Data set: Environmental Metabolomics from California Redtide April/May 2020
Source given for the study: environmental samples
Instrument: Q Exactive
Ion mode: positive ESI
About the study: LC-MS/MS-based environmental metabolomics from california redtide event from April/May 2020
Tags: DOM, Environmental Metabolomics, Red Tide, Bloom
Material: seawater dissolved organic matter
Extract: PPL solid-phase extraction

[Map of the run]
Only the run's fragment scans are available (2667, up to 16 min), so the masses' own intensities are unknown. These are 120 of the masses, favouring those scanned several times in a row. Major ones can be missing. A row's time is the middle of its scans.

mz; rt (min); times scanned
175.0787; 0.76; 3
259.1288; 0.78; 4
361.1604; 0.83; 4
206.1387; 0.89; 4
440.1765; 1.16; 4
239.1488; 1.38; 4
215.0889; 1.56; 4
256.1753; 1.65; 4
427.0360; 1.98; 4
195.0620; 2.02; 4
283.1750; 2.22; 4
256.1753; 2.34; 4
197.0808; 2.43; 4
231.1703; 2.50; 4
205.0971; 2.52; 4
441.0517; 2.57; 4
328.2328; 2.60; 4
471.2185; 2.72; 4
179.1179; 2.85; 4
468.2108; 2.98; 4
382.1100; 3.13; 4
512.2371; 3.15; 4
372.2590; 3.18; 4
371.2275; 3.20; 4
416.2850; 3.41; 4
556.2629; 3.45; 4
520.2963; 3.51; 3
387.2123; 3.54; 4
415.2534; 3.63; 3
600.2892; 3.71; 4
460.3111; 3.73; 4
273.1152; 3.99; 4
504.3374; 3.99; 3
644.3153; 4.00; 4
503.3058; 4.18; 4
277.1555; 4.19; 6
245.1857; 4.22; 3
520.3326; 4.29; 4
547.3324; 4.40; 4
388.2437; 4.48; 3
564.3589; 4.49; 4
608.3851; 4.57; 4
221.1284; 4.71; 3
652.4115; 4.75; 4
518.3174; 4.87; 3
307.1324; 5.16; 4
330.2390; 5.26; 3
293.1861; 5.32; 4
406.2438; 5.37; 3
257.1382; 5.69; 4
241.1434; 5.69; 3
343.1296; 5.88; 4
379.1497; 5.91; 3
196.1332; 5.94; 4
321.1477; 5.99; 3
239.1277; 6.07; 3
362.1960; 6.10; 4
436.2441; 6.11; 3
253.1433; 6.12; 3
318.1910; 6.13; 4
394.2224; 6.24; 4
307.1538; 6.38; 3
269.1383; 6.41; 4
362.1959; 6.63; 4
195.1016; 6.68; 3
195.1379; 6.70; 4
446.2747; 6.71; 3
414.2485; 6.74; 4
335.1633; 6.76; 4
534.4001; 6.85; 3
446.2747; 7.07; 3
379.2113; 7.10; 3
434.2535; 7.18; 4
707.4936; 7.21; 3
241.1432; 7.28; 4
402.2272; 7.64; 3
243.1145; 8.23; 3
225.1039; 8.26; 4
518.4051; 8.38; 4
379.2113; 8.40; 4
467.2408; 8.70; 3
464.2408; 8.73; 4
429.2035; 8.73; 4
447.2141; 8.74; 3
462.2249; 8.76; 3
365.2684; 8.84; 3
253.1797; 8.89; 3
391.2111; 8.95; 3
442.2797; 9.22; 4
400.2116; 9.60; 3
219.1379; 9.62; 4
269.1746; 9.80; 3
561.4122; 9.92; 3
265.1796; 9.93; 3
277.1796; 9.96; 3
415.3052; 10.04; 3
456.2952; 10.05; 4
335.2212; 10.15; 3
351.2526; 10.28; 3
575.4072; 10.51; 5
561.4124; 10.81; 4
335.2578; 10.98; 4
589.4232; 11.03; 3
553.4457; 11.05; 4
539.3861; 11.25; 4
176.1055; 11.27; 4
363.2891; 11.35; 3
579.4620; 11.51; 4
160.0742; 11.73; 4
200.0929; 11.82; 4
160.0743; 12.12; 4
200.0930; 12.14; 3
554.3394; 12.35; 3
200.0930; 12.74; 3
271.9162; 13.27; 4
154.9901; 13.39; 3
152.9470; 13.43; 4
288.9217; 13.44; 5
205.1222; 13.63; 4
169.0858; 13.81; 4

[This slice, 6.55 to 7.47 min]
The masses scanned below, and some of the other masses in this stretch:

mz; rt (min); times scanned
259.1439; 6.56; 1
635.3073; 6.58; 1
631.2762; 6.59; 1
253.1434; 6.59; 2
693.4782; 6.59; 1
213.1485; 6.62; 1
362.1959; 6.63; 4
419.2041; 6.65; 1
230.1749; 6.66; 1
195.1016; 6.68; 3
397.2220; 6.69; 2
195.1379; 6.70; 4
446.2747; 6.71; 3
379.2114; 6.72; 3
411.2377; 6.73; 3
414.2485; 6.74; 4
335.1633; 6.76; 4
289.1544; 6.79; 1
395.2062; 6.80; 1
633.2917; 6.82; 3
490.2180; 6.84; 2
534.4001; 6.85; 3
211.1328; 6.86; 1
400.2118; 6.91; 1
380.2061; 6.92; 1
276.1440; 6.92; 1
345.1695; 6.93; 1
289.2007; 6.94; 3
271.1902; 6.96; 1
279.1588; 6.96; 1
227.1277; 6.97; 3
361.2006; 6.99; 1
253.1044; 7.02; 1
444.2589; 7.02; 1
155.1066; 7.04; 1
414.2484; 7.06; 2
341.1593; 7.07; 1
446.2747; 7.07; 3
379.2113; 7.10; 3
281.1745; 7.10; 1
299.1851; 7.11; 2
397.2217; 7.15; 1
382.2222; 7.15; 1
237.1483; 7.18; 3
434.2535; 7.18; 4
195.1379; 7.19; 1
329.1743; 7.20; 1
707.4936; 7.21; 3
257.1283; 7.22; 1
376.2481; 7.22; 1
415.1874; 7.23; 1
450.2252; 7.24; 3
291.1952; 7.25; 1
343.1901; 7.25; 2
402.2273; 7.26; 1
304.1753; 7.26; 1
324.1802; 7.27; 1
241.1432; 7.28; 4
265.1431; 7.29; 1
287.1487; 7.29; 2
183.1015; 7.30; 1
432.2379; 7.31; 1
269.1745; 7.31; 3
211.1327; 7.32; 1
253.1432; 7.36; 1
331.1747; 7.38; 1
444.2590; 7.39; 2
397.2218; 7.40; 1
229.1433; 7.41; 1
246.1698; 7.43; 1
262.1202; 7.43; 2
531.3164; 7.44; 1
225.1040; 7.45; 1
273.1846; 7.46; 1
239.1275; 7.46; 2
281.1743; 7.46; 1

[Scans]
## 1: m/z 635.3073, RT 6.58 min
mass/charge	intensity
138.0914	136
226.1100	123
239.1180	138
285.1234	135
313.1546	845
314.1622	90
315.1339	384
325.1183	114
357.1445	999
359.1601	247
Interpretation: Ion C34H43N4O8+, likely [M+H]+ of C34H42N4O8; structure open. Confidence 0.94.
Assigned peaks:
m/z 359.1601 C19H23N2O5+
m/z 357.1445 C19H21N2O5+
m/z 325.1183 C18H17N2O4+
m/z 315.1339 C17H19N2O4+
m/z 313.1546 C18H21N2O3+
m/z 285.1234 C16H17N2O3+
m/z 239.1180 C15H15N2O+
m/z 226.1100 C14H14N2O+•
m/z 138.0914 C8H12NO+

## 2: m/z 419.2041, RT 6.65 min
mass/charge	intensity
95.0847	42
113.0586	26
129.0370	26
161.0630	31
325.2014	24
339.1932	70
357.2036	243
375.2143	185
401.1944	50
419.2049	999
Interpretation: Ion C21H32NaO7+, likely [M+Na]+ of C21H32O7; structure open. Confidence 0.99.
Assigned peaks:
m/z 419.2049 C21H32NaO7+ (precursor)
m/z 401.1944 C21H30NaO6+ (loss of H2O)
m/z 375.2143 C20H32NaO5+ (loss of CO2)
m/z 357.2036 C20H30NaO4+ (loss of CH2O3)
m/z 339.1932 C20H28NaO3+ (loss of CH4O4)
m/z 325.2014 C18H29O5+ (loss of C3H3NaO2)
m/z 95.0847 C7H11+

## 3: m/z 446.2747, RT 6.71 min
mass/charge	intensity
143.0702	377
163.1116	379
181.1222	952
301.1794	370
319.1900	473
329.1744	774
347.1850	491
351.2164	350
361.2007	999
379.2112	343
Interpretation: Ion C22H40NO8+, likely [M+NH4]+ of C22H36O8; structure open. Confidence 0.93.
Assigned peaks:
m/z 379.2112 C21H31O6+
m/z 361.2007 C21H29O5+
m/z 351.2164 C20H31O5+
m/z 347.1850 C20H27O5+
m/z 329.1744 C20H25O4+
m/z 319.1900 C19H27O4+
m/z 301.1794 C19H25O3+
m/z 181.1222 C11H17O2+
m/z 163.1116 C11H15O+
m/z 143.0702 C7H11O3+

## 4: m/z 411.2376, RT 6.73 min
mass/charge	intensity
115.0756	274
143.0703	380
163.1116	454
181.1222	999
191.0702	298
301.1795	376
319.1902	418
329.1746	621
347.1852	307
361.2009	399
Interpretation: Ion C22H35O7+, likely [M+H]+ of C22H34O7; structure open. Confidence 0.91.
Assigned peaks:
m/z 361.2009 C21H29O5+
m/z 347.1852 C20H27O5+
m/z 329.1746 C20H25O4+
m/z 319.1902 C19H27O4+ (loss of C3H8O3)
m/z 301.1795 C19H25O3+
m/z 191.0702 C11H11O3+
m/z 181.1222 C11H17O2+
m/z 163.1116 C11H15O+
m/z 143.0703 C7H11O3+
m/z 115.0756 C6H11O2+

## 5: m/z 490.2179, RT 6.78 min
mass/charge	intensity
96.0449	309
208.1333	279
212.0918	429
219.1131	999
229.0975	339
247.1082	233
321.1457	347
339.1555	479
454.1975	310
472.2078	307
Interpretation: Ion C24H32N3O8+, likely [M+H]+ of C24H31N3O8; structure open. Confidence 0.85.
Assigned peaks:
m/z 472.2078 C24H30N3O7+ (loss of H2O)
m/z 454.1975 C24H28N3O6+ (loss of 2 H2O)
m/z 339.1555 C16H23N2O6+
m/z 321.1457 C16H21N2O5+
m/z 247.1082 C13H15N2O3+
m/z 229.0975 C13H13N2O2+
m/z 219.1131 C12H15N2O2+
m/z 212.0918 C10H14NO4+
m/z 208.1333 C12H18NO2+
m/z 96.0449 C5H6NO+

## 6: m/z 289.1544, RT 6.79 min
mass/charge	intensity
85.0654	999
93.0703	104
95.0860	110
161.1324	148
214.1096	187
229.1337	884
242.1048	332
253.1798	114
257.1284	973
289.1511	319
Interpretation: Ion C16H21N2O3+, likely [M+H]+ of C16H20N2O3; structure open. Confidence 0.84.
Assigned peaks:
m/z 257.1284 C15H17N2O2+ (loss of CH4O)
m/z 242.1048 C14H14N2O2+•
m/z 229.1337 C14H17N2O+ (loss of C2H4O2)
m/z 214.1096 C13H14N2O+•
m/z 161.1324 C12H17+
m/z 95.0860 C7H11+
m/z 93.0703 C7H9+
m/z 85.0654 C5H9O+

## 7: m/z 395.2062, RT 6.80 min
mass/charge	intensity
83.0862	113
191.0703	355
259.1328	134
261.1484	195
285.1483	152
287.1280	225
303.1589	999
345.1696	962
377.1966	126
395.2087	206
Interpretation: Ion C21H31O7+, likely [M+H]+ of C21H30O7; structure open. Confidence 0.92.
Assigned peaks:
m/z 395.2087 C21H31O7+ (precursor)
m/z 377.1966 C21H29O6+ (loss of H2O)
m/z 345.1696 C20H25O5+
m/z 303.1589 C18H23O4+ (loss of C3H8O3)
m/z 285.1483 C18H21O3+
m/z 261.1484 C16H21O3+
m/z 259.1328 C16H19O3+
m/z 191.0703 C11H11O3+
m/z 83.0862 C6H11+

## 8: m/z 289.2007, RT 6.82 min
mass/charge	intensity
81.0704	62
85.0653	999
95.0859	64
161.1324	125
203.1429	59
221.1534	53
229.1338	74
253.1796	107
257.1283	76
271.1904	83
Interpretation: Ion C15H29O5+, likely [M+H]+ of C15H28O5; structure open. Confidence 0.86.
Assigned peaks:
m/z 271.1904 C15H27O4+ (loss of H2O)
m/z 253.1796 C15H25O3+ (loss of 2 H2O)
m/z 221.1534 C14H21O2+
m/z 203.1429 C14H19O+
m/z 161.1324 C12H17+
m/z 95.0859 C7H11+
m/z 85.0653 C5H9O+
m/z 81.0704 C6H9+

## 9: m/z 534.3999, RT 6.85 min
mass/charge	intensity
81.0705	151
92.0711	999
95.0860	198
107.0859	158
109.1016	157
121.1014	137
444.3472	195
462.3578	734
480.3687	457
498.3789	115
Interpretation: Ion C28H56NO8+, likely [M+H]+ of C28H55NO8; structure open. Confidence 0.95.
Assigned peaks:
m/z 498.3789 C28H52NO6+ (loss of 2 H2O)
m/z 480.3687 C28H50NO5+ (loss of 3 H2O)
m/z 462.3578 C28H48NO4+
m/z 444.3472 C28H46NO3+
m/z 109.1016 C8H13+
m/z 107.0859 C8H11+
m/z 95.0860 C7H11+
m/z 92.0711 C3H10NO2+
m/z 81.0705 C6H9+

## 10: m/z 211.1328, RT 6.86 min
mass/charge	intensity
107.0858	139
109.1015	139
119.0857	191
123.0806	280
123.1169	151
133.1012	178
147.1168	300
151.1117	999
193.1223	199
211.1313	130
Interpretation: Ion C12H19O3+, likely [M+H]+ of C12H18O3; structure open. Confidence 0.86.
Assigned peaks:
m/z 211.1313 C12H19O3+ (precursor)
m/z 193.1223 C12H17O2+ (loss of H2O)
m/z 151.1117 C10H15O+ (loss of C2H4O2)
m/z 147.1168 C11H15+ (loss of CH2O2 + H2O)
m/z 123.1169 C9H15+ (loss of C3H4O3)
m/z 119.0857 C9H11+ (loss of C3H8O3)
m/z 109.1015 C8H13+
m/z 107.0858 C8H11+

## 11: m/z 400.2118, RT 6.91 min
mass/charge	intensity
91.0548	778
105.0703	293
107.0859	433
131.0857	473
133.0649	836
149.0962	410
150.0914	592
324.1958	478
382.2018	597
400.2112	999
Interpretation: Composition C23H30NO5+; not identified further. Confidence 0.99.
Assigned peaks:
m/z 400.2112 C23H30NO5+ (precursor)
m/z 382.2018 C23H28NO4+ (loss of H2O)
m/z 324.1958 C21H26NO2+ (loss of C2H4O3)
m/z 150.0914 C9H12NO+
m/z 149.0962 C10H13O+
m/z 133.0649 C9H9O+
m/z 131.0857 C10H11+
m/z 107.0859 C8H11+
m/z 105.0703 C8H9+
m/z 91.0548 C7H7+

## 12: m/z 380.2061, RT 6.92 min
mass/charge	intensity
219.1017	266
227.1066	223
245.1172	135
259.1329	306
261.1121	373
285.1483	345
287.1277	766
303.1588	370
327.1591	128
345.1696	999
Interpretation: Ion C20H30NO6+, likely [M+NH4]+ of C20H26O6; structure open. Confidence 0.98.
Assigned peaks:
m/z 345.1696 C20H25O5+ (loss of H2O + NH3)
m/z 327.1591 C20H23O4+ (loss of 2 H2O + NH3)
m/z 303.1588 C18H23O4+ (loss of C2H7NO2)
m/z 287.1277 C17H19O4+
m/z 285.1483 C18H21O3+
m/z 261.1121 C15H17O4+
m/z 259.1329 C16H19O3+
m/z 245.1172 C15H17O3+
m/z 219.1017 C13H15O3+

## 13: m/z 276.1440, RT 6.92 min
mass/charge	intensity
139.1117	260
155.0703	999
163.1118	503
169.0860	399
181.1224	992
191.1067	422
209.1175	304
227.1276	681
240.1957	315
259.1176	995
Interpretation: Ion formula probably C12H22NO6+. This spectrum alone may not be enough to confirm it. Confidence 0.76.
Assigned peaks:
m/z 259.1176 C12H19O6+ (loss of NH3)
m/z 181.1224 C11H17O2+ (loss of CH5NO4)
m/z 169.0860 C9H13O3+
m/z 163.1118 C11H15O+
m/z 155.0703 C8H11O3+
m/z 139.1117 C9H15O+

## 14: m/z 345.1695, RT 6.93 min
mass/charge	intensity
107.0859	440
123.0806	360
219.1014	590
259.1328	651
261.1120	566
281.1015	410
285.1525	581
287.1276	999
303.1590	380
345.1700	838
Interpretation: Comes out with scan 12, and together they fit one molecule, C20H26O6, as [M+NH4]+ there and [M+H-H2O]+ here. That would make the ion C20H25O5+.
Assigned peaks:
m/z 345.1700 C20H25O5+ (precursor)
m/z 303.1590 C18H23O4+ (loss of C2H2O)
m/z 287.1276 C17H19O4+ (loss of C3H6O)
m/z 261.1120 C15H17O4+ (loss of C5H8O)
m/z 259.1328 C16H19O3+ (loss of C4H6O2)
m/z 219.1014 C13H15O3+
m/z 107.0859 C8H11+

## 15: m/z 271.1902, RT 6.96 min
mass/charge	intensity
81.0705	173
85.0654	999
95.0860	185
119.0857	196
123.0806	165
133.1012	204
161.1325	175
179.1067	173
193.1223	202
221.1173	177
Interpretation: Elutes with scan 8, and the two masses fit one molecule, C15H28O5, as [M+H]+ there and [M+H-H2O]+ here. That would make the ion C15H27O4+.
Assigned peaks:
m/z 193.1223 C12H17O2+
m/z 161.1325 C12H17+
m/z 119.0857 C9H11+
m/z 95.0860 C7H11+
m/z 85.0654 C5H9O+
m/z 81.0705 C6H9+

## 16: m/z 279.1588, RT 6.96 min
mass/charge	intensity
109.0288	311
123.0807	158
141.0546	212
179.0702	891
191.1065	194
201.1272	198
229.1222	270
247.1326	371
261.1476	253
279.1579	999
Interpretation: Composition C16H23O4+; not identified further. Confidence 1.00.
Assigned peaks:
m/z 279.1579 C16H23O4+ (precursor)
m/z 247.1326 C15H19O3+ (loss of CH4O)
m/z 229.1222 C15H17O2+
m/z 201.1272 C14H17O+ (loss of C2H6O3)
m/z 191.1065 C12H15O2+ (loss of C4H8O2)
m/z 179.0702 C10H11O3+
m/z 141.0546 C7H9O3+
m/z 109.0288 C6H5O2+

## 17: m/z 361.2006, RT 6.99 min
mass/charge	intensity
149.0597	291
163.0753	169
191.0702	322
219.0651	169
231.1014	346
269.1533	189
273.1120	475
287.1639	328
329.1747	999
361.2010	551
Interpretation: Composition C21H29O5+; not identified further. Confidence 1.00.
Assigned peaks:
m/z 361.2010 C21H29O5+ (precursor)
m/z 329.1747 C20H25O4+ (loss of CH4O)
m/z 287.1639 C18H23O3+ (loss of C3H6O2)
m/z 273.1120 C16H17O4+ (loss of C5H12O)
m/z 269.1533 C18H21O2+ (loss of C3H8O3)
m/z 231.1014 C14H15O3+
m/z 219.0651 C12H11O4+
m/z 191.0702 C11H11O3+
m/z 163.0753 C10H11O2+
m/z 149.0597 C9H9O2+

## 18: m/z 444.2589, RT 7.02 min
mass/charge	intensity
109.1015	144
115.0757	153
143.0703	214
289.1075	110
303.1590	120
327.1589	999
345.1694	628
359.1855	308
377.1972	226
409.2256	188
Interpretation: Ion C22H38NO8+, likely [M+NH4]+ of C22H34O8; structure open. Confidence 0.97.
Assigned peaks:
m/z 377.1972 C21H29O6+
m/z 359.1855 C21H27O5+
m/z 345.1694 C20H25O5+
m/z 327.1589 C20H23O4+
m/z 143.0703 C7H11O3+
m/z 115.0757 C6H11O2+
m/z 109.1015 C8H13+

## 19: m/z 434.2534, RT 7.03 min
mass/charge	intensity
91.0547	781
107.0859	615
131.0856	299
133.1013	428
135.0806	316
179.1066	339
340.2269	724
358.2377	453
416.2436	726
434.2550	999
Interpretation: Composition C24H36NO6+; not identified further. Confidence 0.99.
Assigned peaks:
m/z 434.2550 C24H36NO6+ (precursor)
m/z 416.2436 C24H34NO5+ (loss of H2O)
m/z 358.2377 C22H32NO3+ (loss of C2H4O3)
m/z 340.2269 C22H30NO2+ (loss of C2H6O4)
m/z 179.1066 C11H15O2+
m/z 135.0806 C9H11O+
m/z 131.0856 C10H11+
m/z 107.0859 C8H11+
m/z 91.0547 C7H7+

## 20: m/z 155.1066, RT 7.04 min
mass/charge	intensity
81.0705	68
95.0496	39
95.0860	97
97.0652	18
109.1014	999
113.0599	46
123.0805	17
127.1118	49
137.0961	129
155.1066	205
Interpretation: Composition C9H15O2+; not identified further. Confidence 1.00.
Assigned peaks:
m/z 155.1066 C9H15O2+ (precursor)
m/z 137.0961 C9H13O+ (loss of H2O)
m/z 127.1118 C8H15O+ (loss of CO)
m/z 113.0599 C6H9O2+ (loss of C3H6)
m/z 109.1014 C8H13+ (loss of CH2O2)
m/z 95.0860 C7H11+ (loss of C2H4O2)
m/z 81.0705 C6H9+ (loss of C3H6O2)

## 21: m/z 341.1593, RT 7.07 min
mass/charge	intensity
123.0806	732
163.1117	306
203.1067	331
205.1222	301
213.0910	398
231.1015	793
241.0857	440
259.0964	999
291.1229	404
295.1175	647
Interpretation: Ion C17H25O7+, likely [M+H]+ of C17H24O7; structure open. Confidence 0.94.
Assigned peaks:
m/z 295.1175 C15H19O6+ (loss of C2H6O)
m/z 291.1229 C16H19O5+
m/z 259.0964 C15H15O4+
m/z 241.0857 C15H13O3+
m/z 231.1015 C14H15O3+
m/z 213.0910 C14H13O2+
m/z 205.1222 C13H17O2+
m/z 203.1067 C13H15O2+
m/z 163.1117 C11H15O+

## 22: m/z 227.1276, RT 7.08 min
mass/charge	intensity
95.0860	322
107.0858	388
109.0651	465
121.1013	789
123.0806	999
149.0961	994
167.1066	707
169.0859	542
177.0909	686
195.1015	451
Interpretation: Ion C12H19O4+, likely [M+H]+ of C12H18O4; structure open. Confidence 0.94.
Assigned peaks:
m/z 195.1015 C11H15O3+ (loss of CH4O)
m/z 177.0909 C11H13O2+
m/z 169.0859 C9H13O3+ (loss of C3H6O)
m/z 167.1066 C10H15O2+ (loss of C2H4O2)
m/z 149.0961 C10H13O+ (loss of C2H6O3)
m/z 109.0651 C7H9O+
m/z 107.0858 C8H11+
m/z 95.0860 C7H11+

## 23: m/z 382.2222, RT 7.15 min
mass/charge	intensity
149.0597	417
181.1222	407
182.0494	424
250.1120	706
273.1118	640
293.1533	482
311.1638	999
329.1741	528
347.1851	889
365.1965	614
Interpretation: Ion C20H32NO6+, likely [M+NH4]+ of C20H28O6; structure open. Confidence 0.99.
Assigned peaks:
m/z 365.1965 C20H29O6+ (loss of NH3)
m/z 347.1851 C20H27O5+ (loss of H2O + NH3)
m/z 311.1638 C20H23O3+
m/z 293.1533 C20H21O2+
m/z 181.1222 C11H17O2+
m/z 149.0597 C9H9O2+

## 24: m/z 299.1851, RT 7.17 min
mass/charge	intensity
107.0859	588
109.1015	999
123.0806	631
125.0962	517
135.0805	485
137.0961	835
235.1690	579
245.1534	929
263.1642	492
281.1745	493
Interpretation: Composition C16H27O5+; not identified further. Confidence 1.00.
Assigned peaks:
m/z 281.1745 C16H25O4+ (loss of H2O)
m/z 263.1642 C16H23O3+ (loss of 2 H2O)
m/z 245.1534 C16H21O2+ (loss of 3 H2O)
m/z 235.1690 C15H23O2+ (loss of CH2O2 + H2O)
m/z 137.0961 C9H13O+
m/z 135.0805 C9H11O+
m/z 125.0962 C8H13O+
m/z 109.1015 C8H13+
m/z 107.0859 C8H11+

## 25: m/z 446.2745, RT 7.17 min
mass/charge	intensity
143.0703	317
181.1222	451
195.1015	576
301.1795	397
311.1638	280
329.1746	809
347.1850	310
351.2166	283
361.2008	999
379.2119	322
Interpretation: Ion C22H40NO8+, likely [M+NH4]+ of C22H36O8; structure open. Confidence 0.92.
Assigned peaks:
m/z 379.2119 C21H31O6+
m/z 361.2008 C21H29O5+
m/z 351.2166 C20H31O5+
m/z 347.1850 C20H27O5+
m/z 329.1746 C20H25O4+
m/z 301.1795 C19H25O3+
m/z 195.1015 C11H15O3+
m/z 181.1222 C11H17O2+
m/z 143.0703 C7H11O3+

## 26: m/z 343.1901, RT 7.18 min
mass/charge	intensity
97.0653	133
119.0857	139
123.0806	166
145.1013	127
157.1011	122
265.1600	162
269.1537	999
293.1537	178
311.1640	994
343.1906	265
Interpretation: Composition C21H27O4+; not identified further. Confidence 1.00.
Assigned peaks:
m/z 343.1906 C21H27O4+ (precursor)
m/z 311.1640 C20H23O3+ (loss of CH4O)
m/z 293.1537 C20H21O2+
m/z 269.1537 C18H21O2+ (loss of C3H6O2)
m/z 265.1600 C19H21O+ (loss of C2H6O3)
m/z 157.1011 C12H13+
m/z 145.1013 C11H13+
m/z 119.0857 C9H11+
m/z 97.0653 C6H9O+

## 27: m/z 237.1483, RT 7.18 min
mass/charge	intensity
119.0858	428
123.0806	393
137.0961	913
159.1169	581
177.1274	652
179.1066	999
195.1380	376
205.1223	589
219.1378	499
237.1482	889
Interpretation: Level 3: related to the [M+H-H2O]+ ion of Walleminone, C=C1CC(O)C(O)C(C)C(=O)CC2C1CC2(C)C, with +O -CH2 (+1.9793 Da). Ion formula C14H21O3+. The link is tentative.
Assigned peaks:
m/z 237.1482 C14H21O3+ (precursor)
m/z 219.1378 C14H19O2+ (loss of H2O)
m/z 179.1066 C11H15O2+ (loss of C3H6O)
m/z 177.1274 C12H17O+ (loss of C2H4O2)
m/z 159.1169 C12H15+ (loss of C2H6O3)
m/z 137.0961 C9H13O+
m/z 119.0858 C9H11+

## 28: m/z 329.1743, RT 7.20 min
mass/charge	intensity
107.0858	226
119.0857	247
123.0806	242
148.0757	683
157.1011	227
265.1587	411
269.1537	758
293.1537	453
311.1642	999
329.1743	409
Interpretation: Elutes with scan 23, and together they fit one molecule, C20H28O6, as [M+NH4]+ there and [M+H-2H2O]+ here. The ion is then C20H25O4+.
Assigned peaks:
m/z 329.1743 C20H25O4+ (precursor)
m/z 311.1642 C20H23O3+ (loss of H2O)
m/z 293.1537 C20H21O2+ (loss of 2 H2O)
m/z 269.1537 C18H21O2+ (loss of C2H4O2)
m/z 265.1587 C19H21O+ (loss of CH2O2 + H2O)
m/z 157.1011 C12H13+
m/z 119.0857 C9H11+
m/z 107.0858 C8H11+

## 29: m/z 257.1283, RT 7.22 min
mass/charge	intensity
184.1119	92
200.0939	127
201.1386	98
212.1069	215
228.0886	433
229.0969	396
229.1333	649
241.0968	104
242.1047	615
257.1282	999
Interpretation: Composition C15H17N2O2+; not identified further. Confidence 1.00.
Assigned peaks:
m/z 257.1282 C15H17N2O2+ (precursor)
m/z 242.1047 C14H14N2O2+•
m/z 241.0968 C14H13N2O2+ (loss of CH4)
m/z 229.1333 C14H17N2O+ (loss of CO)
m/z 229.0969 C13H13N2O2+ (loss of C2H4)
m/z 212.1069 C14H14NO+ (loss of CH3NO)
m/z 201.1386 C13H17N2+ (loss of C2O2)
m/z 200.0939 C12H12N2O+•
m/z 184.1119 C13H14N+ (loss of C2H3NO2)

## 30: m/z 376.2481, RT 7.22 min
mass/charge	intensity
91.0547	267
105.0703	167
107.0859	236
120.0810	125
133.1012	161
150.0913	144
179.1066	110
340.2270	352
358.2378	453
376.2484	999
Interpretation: Ion C22H34NO4+, likely [M+H]+ of C22H33NO4; structure open. Confidence 0.82.
Assigned peaks:
m/z 376.2484 C22H34NO4+ (precursor)
m/z 358.2378 C22H32NO3+ (loss of H2O)
m/z 340.2270 C22H30NO2+ (loss of 2 H2O)
m/z 179.1066 C11H15O2+
m/z 150.0913 C9H12NO+
m/z 120.0810 C8H10N+
m/z 107.0859 C8H11+
m/z 105.0703 C8H9+
m/z 91.0547 C7H7+

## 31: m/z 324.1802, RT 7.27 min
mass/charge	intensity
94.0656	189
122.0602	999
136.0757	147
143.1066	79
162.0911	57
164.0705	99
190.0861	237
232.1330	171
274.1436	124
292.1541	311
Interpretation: Composition C17H26NO5+; not identified further. Confidence 0.99.
Assigned peaks:
m/z 292.1541 C16H22NO4+ (loss of CH4O)
m/z 274.1436 C16H20NO3+
m/z 232.1330 C14H18NO2+ (loss of C3H8O3)
m/z 190.0861 C11H12NO2+
m/z 164.0705 C9H10NO2+
m/z 162.0911 C10H12NO+
m/z 143.1066 C8H15O2+
m/z 136.0757 C8H10NO+
m/z 122.0602 C7H8NO+
m/z 94.0656 C6H8N+

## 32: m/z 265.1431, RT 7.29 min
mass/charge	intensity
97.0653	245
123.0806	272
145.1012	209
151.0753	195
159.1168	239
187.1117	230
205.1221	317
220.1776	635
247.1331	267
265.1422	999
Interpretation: Neutral losses: H2O to 247.1331, C2H4O2 to 205.1221. Fragments with one fitting formula: 159.1168 C12H15+, 145.1012 C11H13+, 97.0653 C6H9O+. No formula scored well. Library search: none.

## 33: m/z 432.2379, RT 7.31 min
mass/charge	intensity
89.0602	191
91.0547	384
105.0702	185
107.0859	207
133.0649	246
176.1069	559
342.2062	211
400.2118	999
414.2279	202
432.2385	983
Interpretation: Ion C24H34NO6+, likely [M+H]+ of C24H33NO6; structure open. Confidence 0.75.
Assigned peaks:
m/z 432.2385 C24H34NO6+ (precursor)
m/z 414.2279 C24H32NO5+ (loss of H2O)
m/z 400.2118 C23H30NO5+ (loss of CH4O)
m/z 342.2062 C21H28NO3+ (loss of C3H6O3)
m/z 176.1069 C11H14NO+
m/z 133.0649 C9H9O+
m/z 107.0859 C8H11+
m/z 105.0702 C8H9+
m/z 91.0547 C7H7+

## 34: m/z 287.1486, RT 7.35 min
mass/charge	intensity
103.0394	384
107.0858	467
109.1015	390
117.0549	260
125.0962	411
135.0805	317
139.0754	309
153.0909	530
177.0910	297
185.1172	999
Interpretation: Ion C14H23O6+, likely [M+H]+ of C14H22O6; structure open. Confidence 0.85.
Assigned peaks:
m/z 185.1172 C10H17O3+
m/z 177.0910 C11H13O2+
m/z 153.0909 C9H13O2+
m/z 139.0754 C8H11O2+
m/z 135.0805 C9H11O+
m/z 125.0962 C8H13O+
m/z 117.0549 C5H9O3+
m/z 109.1015 C8H13+
m/z 107.0858 C8H11+
m/z 103.0394 C4H7O3+

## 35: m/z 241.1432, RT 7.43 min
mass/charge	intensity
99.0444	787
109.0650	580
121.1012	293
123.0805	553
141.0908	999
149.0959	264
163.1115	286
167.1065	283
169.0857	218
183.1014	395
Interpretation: Composition C13H21O4+; not identified further. Confidence 1.00.
Assigned peaks:
m/z 183.1014 C10H15O3+ (loss of C3H6O)
m/z 169.0857 C9H13O3+ (loss of C4H8O)
m/z 167.1065 C10H15O2+ (loss of C3H6O2)
m/z 163.1115 C11H15O+ (loss of C2H6O3)
m/z 149.0959 C10H13O+ (loss of C3H8O3)
m/z 141.0908 C8H13O2+
m/z 109.0650 C7H9O+
m/z 99.0444 C5H7O2+

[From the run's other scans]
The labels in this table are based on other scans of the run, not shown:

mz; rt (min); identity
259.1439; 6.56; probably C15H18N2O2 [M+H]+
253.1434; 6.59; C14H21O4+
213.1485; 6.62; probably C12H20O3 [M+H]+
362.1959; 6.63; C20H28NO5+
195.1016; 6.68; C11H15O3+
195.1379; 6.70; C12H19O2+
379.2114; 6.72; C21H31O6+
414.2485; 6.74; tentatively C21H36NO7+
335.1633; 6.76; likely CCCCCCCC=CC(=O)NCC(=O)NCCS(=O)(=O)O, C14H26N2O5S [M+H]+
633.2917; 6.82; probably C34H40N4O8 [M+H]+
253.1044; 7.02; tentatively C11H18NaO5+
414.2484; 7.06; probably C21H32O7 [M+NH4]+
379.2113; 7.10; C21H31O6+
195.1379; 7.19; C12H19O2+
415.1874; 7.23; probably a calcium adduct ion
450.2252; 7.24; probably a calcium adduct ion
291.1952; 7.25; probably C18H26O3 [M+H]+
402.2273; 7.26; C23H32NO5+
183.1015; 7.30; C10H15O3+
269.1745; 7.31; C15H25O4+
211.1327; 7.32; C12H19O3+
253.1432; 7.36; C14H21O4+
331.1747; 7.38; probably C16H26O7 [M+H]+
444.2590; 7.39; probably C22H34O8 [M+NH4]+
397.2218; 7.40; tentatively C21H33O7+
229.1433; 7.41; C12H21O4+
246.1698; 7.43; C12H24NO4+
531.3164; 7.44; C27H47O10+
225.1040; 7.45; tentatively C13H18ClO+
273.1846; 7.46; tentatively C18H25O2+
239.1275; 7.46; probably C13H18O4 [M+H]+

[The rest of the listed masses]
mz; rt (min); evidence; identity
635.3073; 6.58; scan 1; probably C34H42N4O8 [M+H]+
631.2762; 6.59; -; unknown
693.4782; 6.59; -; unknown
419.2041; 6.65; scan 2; probably C21H32O7 [M+Na]+
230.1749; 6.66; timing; probably [M+NH4]+ of the molecule that gives 213.1485 (C12H20O3)
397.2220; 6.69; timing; probably [M+H]+ of the molecule that gives 419.2041 (C21H32O7)
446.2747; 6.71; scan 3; probably C22H36O8 [M+NH4]+
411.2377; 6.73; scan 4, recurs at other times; probably C22H34O7 [M+H]+ (perhaps background, or a peak's tail)
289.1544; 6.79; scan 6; probably C16H20N2O3 [M+H]+
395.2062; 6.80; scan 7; probably C21H30O7 [M+H]+
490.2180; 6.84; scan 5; probably C24H31N3O8 [M+H]+
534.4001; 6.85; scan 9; probably C28H55NO8 [M+H]+
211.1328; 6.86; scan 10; probably C12H18O3 [M+H]+
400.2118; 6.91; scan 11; C23H30NO5+
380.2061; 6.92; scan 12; probably C20H26O6 [M+NH4]+
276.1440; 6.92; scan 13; tentatively C12H22NO6+
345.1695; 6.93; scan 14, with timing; probably [M+H-H2O]+ of the molecule that gives 380.2061 (C20H26O6)
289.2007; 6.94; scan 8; probably C15H28O5 [M+H]+
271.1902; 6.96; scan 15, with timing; probably [M+H-H2O]+ of the molecule that gives 289.2007 (C15H28O5)
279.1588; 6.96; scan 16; C16H23O4+
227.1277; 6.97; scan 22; probably C12H18O4 [M+H]+
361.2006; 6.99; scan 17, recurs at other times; C21H29O5+ (perhaps background, or a peak's tail)
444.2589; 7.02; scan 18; probably C22H34O8 [M+NH4]+
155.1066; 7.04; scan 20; C9H15O2+
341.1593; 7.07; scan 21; probably C17H24O7 [M+H]+
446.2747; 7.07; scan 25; probably C22H36O8 [M+NH4]+
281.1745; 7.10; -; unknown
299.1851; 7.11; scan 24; C16H27O5+
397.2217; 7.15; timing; probably [M+H]+ of the molecule that gives 414.2484 (C21H32O7)
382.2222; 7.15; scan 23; probably C20H28O6 [M+NH4]+
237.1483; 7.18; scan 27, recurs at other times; C14H21O3+ (perhaps background, or a peak's tail)
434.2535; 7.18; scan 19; C24H36NO6+
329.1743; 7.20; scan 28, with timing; probably [M+H-2H2O]+ of the molecule that gives 382.2222 (C20H28O6)
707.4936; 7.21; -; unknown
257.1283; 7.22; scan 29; C15H17N2O2+
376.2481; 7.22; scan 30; probably C22H33NO4 [M+H]+
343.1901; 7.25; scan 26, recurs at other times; C21H27O4+ (perhaps background, or a peak's tail)
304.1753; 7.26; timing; probably [M+NH4]+ of the molecule that gives 287.1487 (C14H22O6)
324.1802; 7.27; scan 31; C17H26NO5+
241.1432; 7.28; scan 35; C13H21O4+
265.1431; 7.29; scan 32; unknown
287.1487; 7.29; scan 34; probably C14H22O6 [M+H]+
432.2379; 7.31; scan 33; probably C24H33NO6 [M+H]+
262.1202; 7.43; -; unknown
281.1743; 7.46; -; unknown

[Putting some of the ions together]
- At 6.62 min, 2 masses probably come from one molecule, C12H20O3: 213.1485 [M+H]+ and 230.1749 [M+NH4]+.
- At 6.65 min, 2 masses probably come from one molecule, C21H32O7: 419.2041 [M+Na]+ and 397.2220 [M+H]+.
- At 6.92 min, 2 masses probably come from one molecule, C20H26O6: 380.2061 [M+NH4]+ and 345.1695 [M+H-H2O]+.
- At 6.94 min, 2 masses probably come from one molecule, C15H28O5: 289.2007 [M+H]+ and 271.1902 [M+H-H2O]+.
- At 7.06 min, 2 masses probably come from one molecule, C21H32O7: 414.2484 [M+NH4]+ and 397.2217 [M+H]+.
- At 7.15 min, 2 masses probably come from one molecule, C20H28O6: 382.2222 [M+NH4]+ and 329.1743 [M+H-2H2O]+.
- At 7.29 min, 2 masses probably come from one molecule, C14H22O6: 287.1487 [M+H]+ and 304.1753 [M+NH4]+.